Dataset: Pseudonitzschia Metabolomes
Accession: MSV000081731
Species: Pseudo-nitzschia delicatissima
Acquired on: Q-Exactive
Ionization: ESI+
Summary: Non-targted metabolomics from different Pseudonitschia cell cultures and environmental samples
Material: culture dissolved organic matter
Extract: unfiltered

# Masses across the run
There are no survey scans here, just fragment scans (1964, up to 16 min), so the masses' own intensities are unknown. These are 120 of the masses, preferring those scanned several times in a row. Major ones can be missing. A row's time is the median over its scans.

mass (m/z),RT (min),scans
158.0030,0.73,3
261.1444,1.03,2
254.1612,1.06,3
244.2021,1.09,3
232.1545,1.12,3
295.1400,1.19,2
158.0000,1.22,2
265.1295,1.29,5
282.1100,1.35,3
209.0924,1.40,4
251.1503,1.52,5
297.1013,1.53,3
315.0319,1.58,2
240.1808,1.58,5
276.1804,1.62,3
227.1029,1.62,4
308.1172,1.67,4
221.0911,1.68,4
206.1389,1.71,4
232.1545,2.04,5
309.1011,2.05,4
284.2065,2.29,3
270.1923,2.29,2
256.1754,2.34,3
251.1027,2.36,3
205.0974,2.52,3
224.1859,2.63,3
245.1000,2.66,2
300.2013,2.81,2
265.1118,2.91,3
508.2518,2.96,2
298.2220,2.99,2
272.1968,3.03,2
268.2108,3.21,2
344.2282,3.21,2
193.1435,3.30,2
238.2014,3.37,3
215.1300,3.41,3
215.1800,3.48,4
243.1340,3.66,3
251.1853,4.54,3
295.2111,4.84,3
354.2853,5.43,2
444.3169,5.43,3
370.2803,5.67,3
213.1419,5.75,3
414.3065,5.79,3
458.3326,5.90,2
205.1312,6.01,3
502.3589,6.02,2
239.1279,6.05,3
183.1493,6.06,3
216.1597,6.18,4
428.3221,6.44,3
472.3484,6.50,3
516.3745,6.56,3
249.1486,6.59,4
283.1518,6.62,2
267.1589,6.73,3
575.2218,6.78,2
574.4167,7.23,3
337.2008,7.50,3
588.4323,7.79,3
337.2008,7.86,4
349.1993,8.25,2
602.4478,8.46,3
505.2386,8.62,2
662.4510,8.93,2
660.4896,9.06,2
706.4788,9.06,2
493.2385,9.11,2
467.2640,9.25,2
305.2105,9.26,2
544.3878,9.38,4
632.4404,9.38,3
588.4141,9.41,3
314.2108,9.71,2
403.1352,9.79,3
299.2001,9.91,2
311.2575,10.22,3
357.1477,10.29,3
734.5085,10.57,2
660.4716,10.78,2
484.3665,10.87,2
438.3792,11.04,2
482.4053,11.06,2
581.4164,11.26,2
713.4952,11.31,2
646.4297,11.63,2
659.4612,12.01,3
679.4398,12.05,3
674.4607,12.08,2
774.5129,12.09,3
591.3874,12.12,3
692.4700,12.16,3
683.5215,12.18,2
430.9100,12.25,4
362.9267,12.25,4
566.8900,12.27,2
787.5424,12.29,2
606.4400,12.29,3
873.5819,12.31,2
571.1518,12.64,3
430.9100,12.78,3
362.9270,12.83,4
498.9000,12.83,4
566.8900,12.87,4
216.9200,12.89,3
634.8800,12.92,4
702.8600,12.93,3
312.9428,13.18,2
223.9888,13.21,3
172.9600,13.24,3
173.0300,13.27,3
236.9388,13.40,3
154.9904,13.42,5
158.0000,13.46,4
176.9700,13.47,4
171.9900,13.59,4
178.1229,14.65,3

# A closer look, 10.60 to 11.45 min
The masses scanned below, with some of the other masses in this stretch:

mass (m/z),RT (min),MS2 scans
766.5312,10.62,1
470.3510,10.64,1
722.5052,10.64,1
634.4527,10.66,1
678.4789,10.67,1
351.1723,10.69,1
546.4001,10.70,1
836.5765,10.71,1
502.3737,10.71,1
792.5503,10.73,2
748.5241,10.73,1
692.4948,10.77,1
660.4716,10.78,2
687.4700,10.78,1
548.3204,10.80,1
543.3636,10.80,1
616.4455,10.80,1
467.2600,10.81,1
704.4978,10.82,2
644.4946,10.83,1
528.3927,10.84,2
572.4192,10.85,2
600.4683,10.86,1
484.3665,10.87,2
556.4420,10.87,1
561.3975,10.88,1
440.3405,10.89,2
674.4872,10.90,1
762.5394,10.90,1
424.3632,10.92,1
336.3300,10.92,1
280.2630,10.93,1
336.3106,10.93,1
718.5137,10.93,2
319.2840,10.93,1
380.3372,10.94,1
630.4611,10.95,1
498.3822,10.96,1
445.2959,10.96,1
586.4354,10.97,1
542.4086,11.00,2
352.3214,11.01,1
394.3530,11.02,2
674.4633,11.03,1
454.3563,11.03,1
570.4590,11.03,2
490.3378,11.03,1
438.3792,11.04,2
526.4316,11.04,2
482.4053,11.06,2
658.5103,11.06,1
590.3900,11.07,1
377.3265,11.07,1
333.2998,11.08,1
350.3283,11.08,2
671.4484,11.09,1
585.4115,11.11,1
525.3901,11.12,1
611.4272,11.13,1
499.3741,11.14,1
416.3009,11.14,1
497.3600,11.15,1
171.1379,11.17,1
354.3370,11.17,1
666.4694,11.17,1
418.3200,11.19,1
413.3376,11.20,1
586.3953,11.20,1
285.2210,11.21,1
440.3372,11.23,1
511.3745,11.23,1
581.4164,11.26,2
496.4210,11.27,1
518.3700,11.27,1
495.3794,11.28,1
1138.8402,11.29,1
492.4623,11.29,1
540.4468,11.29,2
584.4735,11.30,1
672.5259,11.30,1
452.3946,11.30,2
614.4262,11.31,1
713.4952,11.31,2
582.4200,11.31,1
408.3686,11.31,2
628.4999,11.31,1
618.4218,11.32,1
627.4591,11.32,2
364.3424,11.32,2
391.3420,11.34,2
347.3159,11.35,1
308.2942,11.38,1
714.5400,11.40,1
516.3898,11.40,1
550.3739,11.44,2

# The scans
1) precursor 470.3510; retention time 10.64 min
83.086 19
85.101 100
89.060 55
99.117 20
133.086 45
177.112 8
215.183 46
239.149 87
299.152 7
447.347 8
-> Ion formula probably C23H52NO6S+. (p = 0.55).
Peak assignments:
- 83.086 C6H11+
- 85.101 C6H13+
- 99.117 C7H15+
- 215.183 C13H27S+
- 239.149 C10H23O6+
- 299.152 C12H27O6S+ (loss of C11H25N)

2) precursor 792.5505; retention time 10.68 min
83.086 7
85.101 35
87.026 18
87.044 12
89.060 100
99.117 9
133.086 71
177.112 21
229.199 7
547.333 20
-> By mass alone: 133.086 C6H13O3+, 99.117 C7H15+, 89.060 C4H9O2+, 87.044 C4H7O2+, 85.101 C6H13+, 83.086 C6H11+. Possible markers: 133.086 (polyethylene glycol unit), 89.060 (polyethylene glycol unit).

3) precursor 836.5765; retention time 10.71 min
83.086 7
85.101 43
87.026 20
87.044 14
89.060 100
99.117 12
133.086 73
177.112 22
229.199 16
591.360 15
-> By mass alone: 133.086 C6H13O3+, 99.117 C7H15+, 89.060 C4H9O2+, 87.044 C4H7O2+, 85.101 C6H13+, 83.086 C6H11+. Possible markers: 133.086 (polyethylene glycol unit), 89.060 (polyethylene glycol unit).

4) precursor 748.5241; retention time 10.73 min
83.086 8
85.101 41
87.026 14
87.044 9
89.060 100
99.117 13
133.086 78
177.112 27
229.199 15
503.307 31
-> By mass alone: 133.086 C6H13O3+, 99.117 C7H15+, 89.060 C4H9O2+, 87.044 C4H7O2+, 85.101 C6H13+, 83.086 C6H11+. Possible markers: 133.086 (polyethylene glycol unit), 89.060 (polyethylene glycol unit).

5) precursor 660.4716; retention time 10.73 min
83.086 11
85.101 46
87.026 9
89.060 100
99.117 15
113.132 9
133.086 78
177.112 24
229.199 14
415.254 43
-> Ion formula probably C35H66NO10+. This ion alone may not settle the call. (p = 0.53).
Peak assignments:
- 83.086 C6H11+
- 85.101 C6H13+
- 99.117 C7H15+
- 113.132 C8H17+
- 415.254 C18H39O10+

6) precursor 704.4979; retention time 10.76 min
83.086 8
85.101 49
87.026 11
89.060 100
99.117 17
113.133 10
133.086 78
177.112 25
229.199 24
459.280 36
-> Ion formula probably C37H70NO11+. This spectrum alone may not be enough to confirm it. (p = 0.57).
Peak assignments:
- 83.086 C6H11+
- 85.101 C6H13+
- 99.117 C7H15+
- 113.133 C8H17+
- 459.280 C20H43O11+

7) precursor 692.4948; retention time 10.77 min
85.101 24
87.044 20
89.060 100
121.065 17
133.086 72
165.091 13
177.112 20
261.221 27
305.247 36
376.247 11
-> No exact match. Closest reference: Nonoxynol-9, CCCCCCCCCc1ccc(OCCOCCOCCOCCOCCOCCOCCOCCOCCO)cc1 ([M+NH4]+ 634.4525), shifted by +58.0419 (+C3H6O). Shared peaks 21, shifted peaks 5. Ion C36H70NO11+, neutral C36H66O11. The formula is firmer than the structure.
Peak assignments:
- 85.101 C6H13+
- 87.044 C4H7O2+
- 89.060 C4H9O2+
- 121.065 C8H9O+
- 133.086 C6H13O3+
- 165.091 C10H13O2+
- 177.112 C8H17O4+
- 305.247 C20H33O2+

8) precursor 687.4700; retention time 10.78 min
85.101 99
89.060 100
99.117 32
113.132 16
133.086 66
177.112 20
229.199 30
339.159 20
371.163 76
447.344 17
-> By mass alone: 133.086 C6H13O3+, 113.132 C8H17+, 99.117 C7H15+, 89.060 C4H9O2+, 85.101 C6H13+. Possible markers: 133.086 (polyethylene glycol unit), 89.060 (polyethylene glycol unit).

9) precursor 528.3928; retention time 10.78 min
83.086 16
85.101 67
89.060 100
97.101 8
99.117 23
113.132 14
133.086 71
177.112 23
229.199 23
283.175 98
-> By mass alone: 133.086 C6H13O3+, 113.132 C8H17+, 99.117 C7H15+, 97.101 C7H13+, 89.060 C4H9O2+, 85.101 C6H13+, 83.086 C6H11+. Possible markers: 133.086 (polyethylene glycol unit), 89.060 (polyethylene glycol unit).

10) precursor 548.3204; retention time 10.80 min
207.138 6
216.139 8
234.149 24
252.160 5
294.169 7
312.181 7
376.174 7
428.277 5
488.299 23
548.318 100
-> Ion C28H47NNaO8+, likely [M+Na]+ of C28H47NO8; structure open. (p = 0.94). Class: Carboxylic acids and derivatives.
Peak assignments:
- 207.138 C13H19O2+
- 216.139 C14H18NO+
- 234.149 C14H20NO2+
- 252.160 C14H22NO3+
- 294.169 C16H24NO4+
- 312.181 C16H26NO5+
- 376.174 C18H27NNaO6+ (loss of C10H20O2)
- 428.277 C24H39NNaO4+ (loss of C4H8O4)
- 488.299 C26H43NNaO6+ (loss of C2H4O2)
- 548.318 C28H47NNaO8+ precursor

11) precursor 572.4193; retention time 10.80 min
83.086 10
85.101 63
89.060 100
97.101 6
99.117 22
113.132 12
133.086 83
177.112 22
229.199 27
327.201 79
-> By mass alone: 133.086 C6H13O3+, 113.132 C8H17+, 99.117 C7H15+, 97.101 C7H13+, 89.060 C4H9O2+, 85.101 C6H13+, 83.086 C6H11+. Possible markers: 133.086 (polyethylene glycol unit), 89.060 (polyethylene glycol unit).

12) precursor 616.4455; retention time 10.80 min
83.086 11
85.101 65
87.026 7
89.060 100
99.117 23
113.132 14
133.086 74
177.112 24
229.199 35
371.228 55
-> Formula C30H62O9S ([M+NH4]+), rings plus double bonds: 0. No structure assigned.
Peak assignments:
- 83.086 C6H11+
- 85.101 C6H13+
- 87.026 C4H7S+
- 89.060 C4H9O2+
- 99.117 C7H15+
- 113.132 C8H17+
- 133.086 C6H13O3+
- 177.112 C8H17O4+
- 229.199 C14H29S+
- 371.228 C16H35O9+

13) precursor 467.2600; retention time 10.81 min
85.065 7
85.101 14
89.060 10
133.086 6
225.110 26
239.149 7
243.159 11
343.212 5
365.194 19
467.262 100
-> By mass alone: 133.086 C6H13O3+, 89.060 C4H9O2+, 85.101 C6H13+, 85.065 C5H9O+. Possible markers: 133.086 (polyethylene glycol unit), 89.060 (polyethylene glycol unit). Candidate ion formulas, none certain: C23H40NaO8+ 0.11.

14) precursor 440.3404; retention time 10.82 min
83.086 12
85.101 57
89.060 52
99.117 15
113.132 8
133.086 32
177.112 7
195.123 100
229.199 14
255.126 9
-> By mass alone: 133.086 C6H13O3+, 113.132 C8H17+, 99.117 C7H15+, 89.060 C4H9O2+, 85.101 C6H13+, 83.086 C6H11+. Possible markers: 133.086 (polyethylene glycol unit), 89.060 (polyethylene glycol unit).

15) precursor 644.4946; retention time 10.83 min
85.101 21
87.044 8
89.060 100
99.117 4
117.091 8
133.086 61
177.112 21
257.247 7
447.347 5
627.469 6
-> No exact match. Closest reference: Polidocanol, CCCCCCCCCCCCOCCOCCOCCOCCOCCOCCOCCOCCOCCO ([M+NH4]+ 600.4681), shifted by +44.0262 (+C2H4O). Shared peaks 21, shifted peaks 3. Ion C32H70NO11+, neutral C32H66O11. The scaffold is a hypothesis.
Peak assignments:
- 85.101 C6H13+
- 87.044 C4H7O2+
- 89.060 C4H9O2+
- 99.117 C7H15+
- 117.091 C6H13O2+
- 133.086 C6H13O3+
- 177.112 C8H17O4+
- 257.247 C16H33O2+
- 627.469 C32H67O11+ (loss of NH3)

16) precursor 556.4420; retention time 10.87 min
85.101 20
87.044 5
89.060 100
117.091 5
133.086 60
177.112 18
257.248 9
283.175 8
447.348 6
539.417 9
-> Tentatively Octaethylene glycol monododecyl ether, CCCCCCCCCCCCOCCOCCOCCOCCOCCOCCOCCOCCO or a related isomer (C28H58O9, [M+NH4]+). (p = 0.58). Class: Organooxygen compounds.
Peak assignments:
- 85.101 C6H13+
- 87.044 C4H7O2+
- 89.060 C4H9O2+
- 117.091 C6H13O2+
- 133.086 C6H13O3+
- 177.112 C8H17O4+
- 257.248 C16H33O2+
- 283.175 C12H27O7+
- 539.417 C28H59O9+ (loss of NH3)

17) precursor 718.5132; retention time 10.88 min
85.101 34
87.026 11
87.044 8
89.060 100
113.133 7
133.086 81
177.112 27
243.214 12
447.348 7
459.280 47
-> By mass alone: 133.086 C6H13O3+, 113.133 C8H17+, 89.060 C4H9O2+, 87.044 C4H7O2+, 85.101 C6H13+. Possible markers: 133.086 (polyethylene glycol unit), 89.060 (polyethylene glycol unit).

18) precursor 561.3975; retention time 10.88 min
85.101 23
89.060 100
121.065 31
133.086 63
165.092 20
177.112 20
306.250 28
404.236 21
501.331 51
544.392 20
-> Appears at about the same time as scan 16, and together they fit one molecule, C28H58O9, as [M+NH4]+ there and [M+Na]+ here. So this ion is probably C28H58NaO9+.
Peak assignments:
- 85.101 C6H13+
- 89.060 C4H9O2+
- 121.065 C8H9O+
- 133.086 C6H13O3+
- 165.092 C10H13O2+
- 177.112 C8H17O4+

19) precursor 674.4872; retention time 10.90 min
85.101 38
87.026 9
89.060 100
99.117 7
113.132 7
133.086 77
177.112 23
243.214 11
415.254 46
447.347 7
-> By mass alone: 133.086 C6H13O3+, 113.132 C8H17+, 99.117 C7H15+, 89.060 C4H9O2+, 85.101 C6H13+. Possible markers: 133.086 (polyethylene glycol unit), 89.060 (polyethylene glycol unit).

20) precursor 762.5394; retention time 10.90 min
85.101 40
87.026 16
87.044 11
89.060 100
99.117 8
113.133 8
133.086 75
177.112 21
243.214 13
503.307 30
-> By mass alone: 133.086 C6H13O3+, 113.133 C8H17+, 99.117 C7H15+, 89.060 C4H9O2+, 87.044 C4H7O2+, 85.101 C6H13+. Possible markers: 133.086 (polyethylene glycol unit), 89.060 (polyethylene glycol unit).

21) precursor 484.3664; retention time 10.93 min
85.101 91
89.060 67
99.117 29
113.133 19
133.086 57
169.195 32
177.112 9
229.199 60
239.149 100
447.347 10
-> Ion formula probably C24H54NO6S+. (p = 0.51).
Peak assignments:
- 85.101 C6H13+
- 99.117 C7H15+
- 113.133 C8H17+
- 169.195 C12H25+
- 229.199 C14H29S+
- 239.149 C10H23O6+

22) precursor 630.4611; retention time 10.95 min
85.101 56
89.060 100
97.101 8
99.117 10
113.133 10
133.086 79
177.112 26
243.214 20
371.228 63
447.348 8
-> By mass alone: 133.086 C6H13O3+, 113.133 C8H17+, 99.117 C7H15+, 97.101 C7H13+, 89.060 C4H9O2+, 85.101 C6H13+. Possible markers: 133.086 (polyethylene glycol unit), 89.060 (polyethylene glycol unit).

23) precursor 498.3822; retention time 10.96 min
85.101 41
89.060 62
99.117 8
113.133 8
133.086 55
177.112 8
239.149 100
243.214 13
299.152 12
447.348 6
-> By mass alone: 133.086 C6H13O3+, 113.133 C8H17+, 99.117 C7H15+, 89.060 C4H9O2+, 85.101 C6H13+. Possible markers: 133.086 (polyethylene glycol unit), 89.060 (polyethylene glycol unit).

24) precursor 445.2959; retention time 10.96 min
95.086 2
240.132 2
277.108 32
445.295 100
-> Candidate ion formulas, none certain: C27H41O5+ 0.46.

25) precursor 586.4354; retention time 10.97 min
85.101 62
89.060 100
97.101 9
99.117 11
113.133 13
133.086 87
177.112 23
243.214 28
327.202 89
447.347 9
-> By mass alone: 133.086 C6H13O3+, 113.133 C8H17+, 99.117 C7H15+, 97.101 C7H13+, 89.060 C4H9O2+, 85.101 C6H13+. Possible markers: 133.086 (polyethylene glycol unit), 89.060 (polyethylene glycol unit).

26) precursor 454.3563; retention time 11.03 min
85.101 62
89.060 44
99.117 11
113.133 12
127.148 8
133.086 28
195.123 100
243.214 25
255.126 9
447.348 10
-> By mass alone: 133.086 C6H13O3+, 127.148 C9H19+, 113.133 C8H17+, 99.117 C7H15+, 89.060 C4H9O2+, 85.101 C6H13+. Possible markers: 133.086 (polyethylene glycol unit), 89.060 (polyethylene glycol unit).

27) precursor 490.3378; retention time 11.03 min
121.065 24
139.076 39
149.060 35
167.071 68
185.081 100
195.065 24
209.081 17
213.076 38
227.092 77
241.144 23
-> Ion C25H48NO8+, likely [M+NH4]+ of C25H44O8; structure open. (p = 0.87). Class: Carboxylic acids and derivatives.
Peak assignments:
- 121.065 C8H9O+
- 139.076 C8H11O2+
- 149.060 C9H9O2+
- 167.071 C9H11O3+
- 185.081 C9H13O4+
- 195.065 C10H11O4+
- 209.081 C11H13O4+
- 213.076 C10H13O5+
- 227.092 C11H15O5+
- 241.144 C13H21O4+

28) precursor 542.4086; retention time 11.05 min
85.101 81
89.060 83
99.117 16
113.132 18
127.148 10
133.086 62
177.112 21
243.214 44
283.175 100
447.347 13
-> By mass alone: 133.086 C6H13O3+, 127.148 C9H19+, 113.132 C8H17+, 99.117 C7H15+, 89.060 C4H9O2+, 85.101 C6H13+. Possible markers: 133.086 (polyethylene glycol unit), 89.060 (polyethylene glycol unit).

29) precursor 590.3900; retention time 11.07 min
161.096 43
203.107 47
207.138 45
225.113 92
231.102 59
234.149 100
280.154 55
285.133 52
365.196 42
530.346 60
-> Candidate ion formulas, none certain: C30H56NO10+ 0.71. Assuming C30H56NO10+: assigned ions: 285.133 C14H21O6+, 280.154 C15H22NO4+, 234.149 C14H20NO2+, 231.102 C14H15O3+, 225.113 C12H17O4+, 207.138 C13H19O2+, 203.107 C13H15O2+, 161.096 C11H13O+.

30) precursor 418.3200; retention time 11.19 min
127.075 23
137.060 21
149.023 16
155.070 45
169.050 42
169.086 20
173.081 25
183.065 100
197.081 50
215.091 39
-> By mass alone: 169.050 C8H9O4+, 155.070 C8H11O3+, 127.075 C7H11O2+.

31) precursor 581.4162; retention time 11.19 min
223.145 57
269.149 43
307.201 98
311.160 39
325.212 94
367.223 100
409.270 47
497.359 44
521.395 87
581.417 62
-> Ion C32H57N2O7+, likely [M+H]+ of C32H56N2O7; structure open. This ion alone may not settle the call. (p = 0.72).
Peak assignments:
- 223.145 C12H19N2O2+
- 269.149 C13H21N2O4+
- 307.201 C17H27N2O3+
- 311.160 C15H23N2O5+
- 325.212 C17H29N2O4+
- 367.223 C19H31N2O5+
- 409.270 C22H37N2O5+ (loss of C10H20O2)
- 497.359 C27H49N2O6+ (loss of C5H8O)
- 521.395 C30H53N2O5+ (loss of C2H4O2)
- 581.417 C32H57N2O7+ precursor

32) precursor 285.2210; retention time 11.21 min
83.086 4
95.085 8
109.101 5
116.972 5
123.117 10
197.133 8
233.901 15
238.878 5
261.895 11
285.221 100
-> Ion formula probably C20H29O+. (p = 0.80).
Peak assignments:
- 83.086 C6H11+
- 95.085 C7H11+ (loss of C13H18O)
- 109.101 C8H13+ (loss of C12H16O)
- 123.117 C9H15+ (loss of C11H14O)
- 197.133 C15H17+ (loss of C5H12O)
- 285.221 C20H29O+ precursor

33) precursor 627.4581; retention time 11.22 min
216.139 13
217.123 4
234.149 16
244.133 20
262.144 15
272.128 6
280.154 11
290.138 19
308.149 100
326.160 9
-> Candidate ion formulas, none certain: C34H63N2O8+ 0.63. Assuming C34H63N2O8+: peaks explained: 326.160 C16H24NO6+, 308.149 C16H22NO5+, 290.138 C16H20NO4+, 280.154 C15H22NO4+, 272.128 C16H18NO3+, 262.144 C15H20NO3+, 244.133 C15H18NO2+, 234.149 C14H20NO2+, 216.139 C14H18NO+.

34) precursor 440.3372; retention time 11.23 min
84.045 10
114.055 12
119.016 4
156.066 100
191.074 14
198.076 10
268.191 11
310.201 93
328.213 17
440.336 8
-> Ion formula probably C25H46NO5+. (p = 0.82).
Peak assignments:
- 84.045 C4H6NO+
- 114.055 C5H8NO2+
- 156.066 C7H10NO3+
- 198.076 C9H12NO4+
- 268.191 C15H26NO3+ (loss of C10H20O2)
- 310.201 C17H28NO4+ (loss of C8H18O)
- 328.213 C17H30NO5+ (loss of C8H16)
- 440.336 C25H46NO5+ precursor

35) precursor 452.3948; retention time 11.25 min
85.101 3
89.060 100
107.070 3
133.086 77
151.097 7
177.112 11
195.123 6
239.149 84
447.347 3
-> Likely CCCCCCCCCCCCCCOCCOCCOCCOCCOCCO or a close isomer (C24H50O6, [M+NH4]+). (p = 0.75). Class: Organooxygen compounds.
Peak assignments:
- 151.097 C6H15O4+
- 195.123 C8H19O5+
- 239.149 C10H23O6+

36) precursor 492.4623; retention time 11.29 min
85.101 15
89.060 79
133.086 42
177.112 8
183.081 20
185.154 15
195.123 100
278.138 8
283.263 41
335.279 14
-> Ion formula probably C28H62NO5+. (p = 0.68).
Structure candidates for C28H58O5 [M+NH4]+, most likely first:
- 1-[2-[2-[2-(2-decoxyethoxy)ethoxy]ethoxy]ethoxy]decane, CCCCCCCCCCOCCOCCOCCOCCOCCCCCCCCCC, p=27%
- something else, p=73%
Peak assignments:
- 85.101 C6H13+
- 185.154 C11H21O2+
- 195.123 C8H19O5+
- 335.279 C18H39O5+ (loss of C10H23N)

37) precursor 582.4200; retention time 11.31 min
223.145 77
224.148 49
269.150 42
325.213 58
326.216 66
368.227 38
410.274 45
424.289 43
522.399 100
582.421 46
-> Precursor loses C2H4O2 to 522.399.

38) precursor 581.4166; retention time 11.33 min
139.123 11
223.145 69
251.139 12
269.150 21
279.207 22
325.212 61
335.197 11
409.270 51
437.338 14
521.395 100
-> Ion formula probably C32H57N2O7+. This ion alone may not settle the call. (p = 0.80).
Peak assignments:
- 139.123 C8H15N2+
- 223.145 C12H19N2O2+
- 251.139 C13H19N2O3+
- 269.150 C13H21N2O4+
- 279.207 C16H27N2O2+
- 325.212 C17H29N2O4+
- 335.197 C18H27N2O4+
- 409.270 C22H37N2O5+ (loss of C10H20O2)
- 437.338 C25H45N2O4+ (loss of C7H12O3)
- 521.395 C30H53N2O5+ (loss of C2H4O2)

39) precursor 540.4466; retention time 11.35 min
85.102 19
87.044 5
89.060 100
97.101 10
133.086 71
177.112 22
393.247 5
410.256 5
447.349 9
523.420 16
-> Tentatively CCCCCCCCCCCCCCOCCOCCOCCOCCOCCOCCOCCO or a related isomer (C28H58O8, [M+NH4]+). (p = 0.50).
Peak assignments:
- 85.102 C6H13+
- 87.044 C4H7O2+
- 97.101 C7H13+
- 523.420 C28H59O8+ (loss of NH3)

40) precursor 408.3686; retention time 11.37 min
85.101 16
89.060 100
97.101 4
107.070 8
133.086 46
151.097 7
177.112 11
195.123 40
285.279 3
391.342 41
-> Tentatively 2-[2-[2-(2-tetradecoxyethoxy)ethoxy]ethoxy]ethanol, CCCCCCCCCCCCCCOCCOCCOCCOCCO or a related isomer (C22H46O5, [M+NH4]+). (p = 0.69).
Peak assignments:
- 85.101 C6H13+
- 97.101 C7H13+
- 107.070 C4H11O3+
- 151.097 C6H15O4+
- 195.123 C8H19O5+
- 391.342 C22H47O5+ (loss of NH3)

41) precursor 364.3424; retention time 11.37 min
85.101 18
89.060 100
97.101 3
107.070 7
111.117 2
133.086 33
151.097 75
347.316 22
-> Tentatively 2-[2-(2-tetradecoxyethoxy)ethoxy]ethanol, CCCCCCCCCCCCCCOCCOCCOCCO or a related isomer (C20H42O4, [M+NH4]+). (p = 0.61). Class: Organooxygen compounds.
Peak assignments:
- 85.101 C6H13+
- 107.070 C4H11O3+
- 151.097 C6H15O4+
- 347.316 C20H43O4+ (loss of NH3)

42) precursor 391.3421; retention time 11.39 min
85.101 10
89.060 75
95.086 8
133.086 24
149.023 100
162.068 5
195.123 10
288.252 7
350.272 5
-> Appears at about the same time as scan 40, and the two masses fit one molecule, C22H46O5, as [M+NH4]+ there and [M+H]+ here. The ion is then C22H47O5+.

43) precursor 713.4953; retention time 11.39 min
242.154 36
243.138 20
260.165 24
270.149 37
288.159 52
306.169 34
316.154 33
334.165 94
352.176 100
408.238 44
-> Candidate ion formulas, none certain: C38H69N2O10+ 0.21.

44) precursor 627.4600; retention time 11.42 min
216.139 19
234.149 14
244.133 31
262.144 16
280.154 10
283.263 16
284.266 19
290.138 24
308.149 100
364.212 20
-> Candidate ion formulas, none certain: C34H63N2O8+ 0.10.

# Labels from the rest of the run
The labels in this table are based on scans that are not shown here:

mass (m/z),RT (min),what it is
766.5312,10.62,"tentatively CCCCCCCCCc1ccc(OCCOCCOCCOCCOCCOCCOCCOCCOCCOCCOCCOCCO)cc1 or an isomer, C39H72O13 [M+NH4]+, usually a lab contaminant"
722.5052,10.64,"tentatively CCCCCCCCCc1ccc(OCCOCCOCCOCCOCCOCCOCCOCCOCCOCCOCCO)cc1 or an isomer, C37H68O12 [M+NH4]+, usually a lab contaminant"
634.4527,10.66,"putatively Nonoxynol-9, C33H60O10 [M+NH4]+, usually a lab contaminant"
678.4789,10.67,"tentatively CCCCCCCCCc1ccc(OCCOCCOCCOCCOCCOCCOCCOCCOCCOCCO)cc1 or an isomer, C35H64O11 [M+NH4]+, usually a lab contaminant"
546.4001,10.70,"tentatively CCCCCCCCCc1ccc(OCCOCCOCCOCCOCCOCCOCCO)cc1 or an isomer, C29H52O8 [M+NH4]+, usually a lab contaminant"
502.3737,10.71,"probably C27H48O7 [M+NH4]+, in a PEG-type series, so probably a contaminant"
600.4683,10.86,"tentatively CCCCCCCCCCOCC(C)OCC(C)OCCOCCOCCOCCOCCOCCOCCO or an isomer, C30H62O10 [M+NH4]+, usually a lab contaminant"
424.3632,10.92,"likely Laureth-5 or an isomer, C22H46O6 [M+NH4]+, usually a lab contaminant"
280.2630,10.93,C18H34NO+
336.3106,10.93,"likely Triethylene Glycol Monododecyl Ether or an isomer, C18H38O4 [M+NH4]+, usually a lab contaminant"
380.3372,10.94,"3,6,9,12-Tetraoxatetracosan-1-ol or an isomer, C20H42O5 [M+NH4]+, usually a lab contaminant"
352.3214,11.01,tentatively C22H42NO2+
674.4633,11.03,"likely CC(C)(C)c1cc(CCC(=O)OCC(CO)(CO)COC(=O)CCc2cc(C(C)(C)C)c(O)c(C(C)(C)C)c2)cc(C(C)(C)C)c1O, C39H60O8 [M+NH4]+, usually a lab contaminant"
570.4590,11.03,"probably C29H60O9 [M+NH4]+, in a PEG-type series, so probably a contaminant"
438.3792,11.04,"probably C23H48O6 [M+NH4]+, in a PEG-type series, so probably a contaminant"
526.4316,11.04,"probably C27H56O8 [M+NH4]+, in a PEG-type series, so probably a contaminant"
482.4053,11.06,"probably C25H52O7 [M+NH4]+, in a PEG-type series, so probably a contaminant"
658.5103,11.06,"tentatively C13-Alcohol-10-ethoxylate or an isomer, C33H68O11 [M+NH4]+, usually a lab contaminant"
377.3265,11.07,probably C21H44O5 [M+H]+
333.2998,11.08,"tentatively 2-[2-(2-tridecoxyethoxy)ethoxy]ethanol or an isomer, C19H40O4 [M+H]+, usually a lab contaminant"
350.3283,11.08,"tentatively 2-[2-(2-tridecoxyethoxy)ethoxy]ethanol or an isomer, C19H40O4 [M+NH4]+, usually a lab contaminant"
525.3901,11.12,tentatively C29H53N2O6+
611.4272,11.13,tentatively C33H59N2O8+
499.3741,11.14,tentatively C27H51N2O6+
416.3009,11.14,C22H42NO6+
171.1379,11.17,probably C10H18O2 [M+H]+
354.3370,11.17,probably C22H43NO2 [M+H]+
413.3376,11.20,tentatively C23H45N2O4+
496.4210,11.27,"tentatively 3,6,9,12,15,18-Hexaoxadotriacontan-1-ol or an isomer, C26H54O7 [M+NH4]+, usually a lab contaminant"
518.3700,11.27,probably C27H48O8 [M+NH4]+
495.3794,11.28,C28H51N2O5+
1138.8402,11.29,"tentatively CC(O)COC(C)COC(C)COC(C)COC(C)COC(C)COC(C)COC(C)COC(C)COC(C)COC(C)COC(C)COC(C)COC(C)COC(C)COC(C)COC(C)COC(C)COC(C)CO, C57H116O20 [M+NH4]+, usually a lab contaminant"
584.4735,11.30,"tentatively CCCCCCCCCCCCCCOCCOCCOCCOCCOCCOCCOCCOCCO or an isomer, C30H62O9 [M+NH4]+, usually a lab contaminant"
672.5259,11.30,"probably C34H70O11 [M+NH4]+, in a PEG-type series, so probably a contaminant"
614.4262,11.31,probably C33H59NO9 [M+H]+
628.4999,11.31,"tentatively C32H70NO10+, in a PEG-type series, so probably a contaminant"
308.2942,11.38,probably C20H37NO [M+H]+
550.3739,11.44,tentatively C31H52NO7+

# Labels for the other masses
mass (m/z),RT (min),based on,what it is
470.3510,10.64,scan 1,tentatively C23H52NO6S+
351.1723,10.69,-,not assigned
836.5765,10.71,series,"likely a PEG-type polymer or detergent, one of a series 44.026 Da apart in neutral mass"
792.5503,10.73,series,"likely a PEG-type polymer or detergent, one of a series 44.026 Da apart in neutral mass"
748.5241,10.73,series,"likely a PEG-type polymer or detergent, one of a series 44.026 Da apart in neutral mass"
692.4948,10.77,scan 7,probably C36H66O11 [M+NH4]+
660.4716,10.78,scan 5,"tentatively C35H66NO10+, in a PEG-type series, so probably a contaminant"
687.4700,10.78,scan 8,not assigned
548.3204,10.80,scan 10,probably C28H47NO8 [M+Na]+
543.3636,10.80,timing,probably [M+NH4]+ of the molecule that gives 548.3204 (C28H47NO8)
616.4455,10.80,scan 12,"probably C30H62O9S [M+NH4]+, in a PEG-type series, so probably a contaminant"
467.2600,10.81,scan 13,not assigned
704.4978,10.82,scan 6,"tentatively C37H70NO11+, in a PEG-type series, so probably a contaminant"
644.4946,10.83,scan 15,probably C32H66O11 [M+NH4]+
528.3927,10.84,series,"likely a PEG-type polymer or detergent, one of a series 44.026 Da apart in neutral mass"
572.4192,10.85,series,"likely a PEG-type polymer or detergent, one of a series 44.026 Da apart in neutral mass"
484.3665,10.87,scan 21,"tentatively C24H54NO6S+, in a PEG-type series, so probably a contaminant"
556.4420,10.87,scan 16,"tentatively Octaethylene glycol monododecyl ether or an isomer, C28H58O9 [M+NH4]+, usually a lab contaminant"
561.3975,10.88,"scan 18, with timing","probably [M+Na]+ of the molecule that gives 556.4420 (tentatively Octaethylene glycol monododecyl ether or an isomer), usually a lab contaminant"
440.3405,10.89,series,"likely a PEG-type polymer or detergent, one of a series 44.026 Da apart in neutral mass"
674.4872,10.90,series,"likely a PEG-type polymer or detergent, one of a series 44.026 Da apart in neutral mass"
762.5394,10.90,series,"likely a PEG-type polymer or detergent, one of a series 44.026 Da apart in neutral mass"
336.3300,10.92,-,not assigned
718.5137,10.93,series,"likely a PEG-type polymer or detergent, one of a series 44.026 Da apart in neutral mass"
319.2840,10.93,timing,"probably [M+H]+ of the molecule that gives 336.3106 (likely Triethylene Glycol Monododecyl Ether or an isomer), usually a lab contaminant"
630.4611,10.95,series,"likely a PEG-type polymer or detergent, one of a series 44.026 Da apart in neutral mass"
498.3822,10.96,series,"likely a PEG-type polymer or detergent, one of a series 44.026 Da apart in neutral mass"
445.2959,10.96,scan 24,not assigned
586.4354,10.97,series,"likely a PEG-type polymer or detergent, one of a series 44.026 Da apart in neutral mass"
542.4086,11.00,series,"likely a PEG-type polymer or detergent, one of a series 44.026 Da apart in neutral mass"
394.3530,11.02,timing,probably [M+NH4]+ of the molecule that gives 377.3265 (C21H44O5)
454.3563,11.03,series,"likely a PEG-type polymer or detergent, one of a series 44.026 Da apart in neutral mass"
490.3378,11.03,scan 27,probably C25H44O8 [M+NH4]+
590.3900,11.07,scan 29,not assigned
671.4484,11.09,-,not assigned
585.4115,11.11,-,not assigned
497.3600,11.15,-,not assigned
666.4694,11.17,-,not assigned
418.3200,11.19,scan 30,not assigned
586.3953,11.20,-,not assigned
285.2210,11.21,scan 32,tentatively C20H29O+
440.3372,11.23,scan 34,tentatively C25H46NO5+
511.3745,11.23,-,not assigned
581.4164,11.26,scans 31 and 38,probably C32H56N2O7 [M+H]+
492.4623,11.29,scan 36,tentatively C28H62NO5+
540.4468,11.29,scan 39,"tentatively CCCCCCCCCCCCCCOCCOCCOCCOCCOCCOCCOCCO or an isomer, C28H58O8 [M+NH4]+, usually a lab contaminant"
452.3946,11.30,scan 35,"likely CCCCCCCCCCCCCCOCCOCCOCCOCCOCCO or an isomer, C24H50O6 [M+NH4]+, usually a lab contaminant"
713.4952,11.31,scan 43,not assigned
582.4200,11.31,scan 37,not assigned
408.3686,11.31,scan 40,"tentatively 2-[2-[2-(2-tetradecoxyethoxy)ethoxy]ethoxy]ethanol or an isomer, C22H46O5 [M+NH4]+, usually a lab contaminant"
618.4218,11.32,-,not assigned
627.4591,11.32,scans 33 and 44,not assigned
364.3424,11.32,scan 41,"tentatively 2-[2-(2-tetradecoxyethoxy)ethoxy]ethanol or an isomer, C20H42O4 [M+NH4]+, usually a lab contaminant"
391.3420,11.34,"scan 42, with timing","probably [M+H]+ of the molecule that gives 408.3686 (C22H46O5), usually a lab contaminant"
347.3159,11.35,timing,"probably [M+H]+ of the molecule that gives 364.3424 (tentatively 2-[2-(2-tetradecoxyethoxy)ethoxy]ethanol or an isomer), usually a lab contaminant"
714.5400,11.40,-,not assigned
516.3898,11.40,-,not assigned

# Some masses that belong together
- At 10.80 min, 2 masses probably come from one molecule, C28H47NO8: 548.3204 [M+Na]+ and 543.3636 [M+NH4]+.
- At 10.87 min, 2 masses probably come from one molecule, tentatively Octaethylene glycol monododecyl ether or an isomer (C28H58O9), usually a lab contaminant: 556.4420 [M+NH4]+ and 561.3975 [M+Na]+.
- At 10.93 min, 2 masses probably come from one molecule, likely Triethylene Glycol Monododecyl Ether or an isomer (C18H38O4), usually a lab contaminant: 336.3106 [M+NH4]+ and 319.2840 [M+H]+.
- At 11.07 min, 2 masses probably come from one molecule, C21H44O5: 377.3265 [M+H]+ and 394.3530 [M+NH4]+.
- At 11.31 min, 2 masses probably come from one molecule, tentatively 2-[2-[2-(2-tetradecoxyethoxy)ethoxy]ethoxy]ethanol or an isomer (C22H46O5), usually a lab contaminant: 408.3686 [M+NH4]+ and 391.3420 [M+H]+.
- At 11.32 min, 2 masses probably come from one molecule, tentatively 2-[2-(2-tetradecoxyethoxy)ethoxy]ethanol or an isomer (C20H42O4), usually a lab contaminant: 364.3424 [M+NH4]+ and 347.3159 [M+H]+.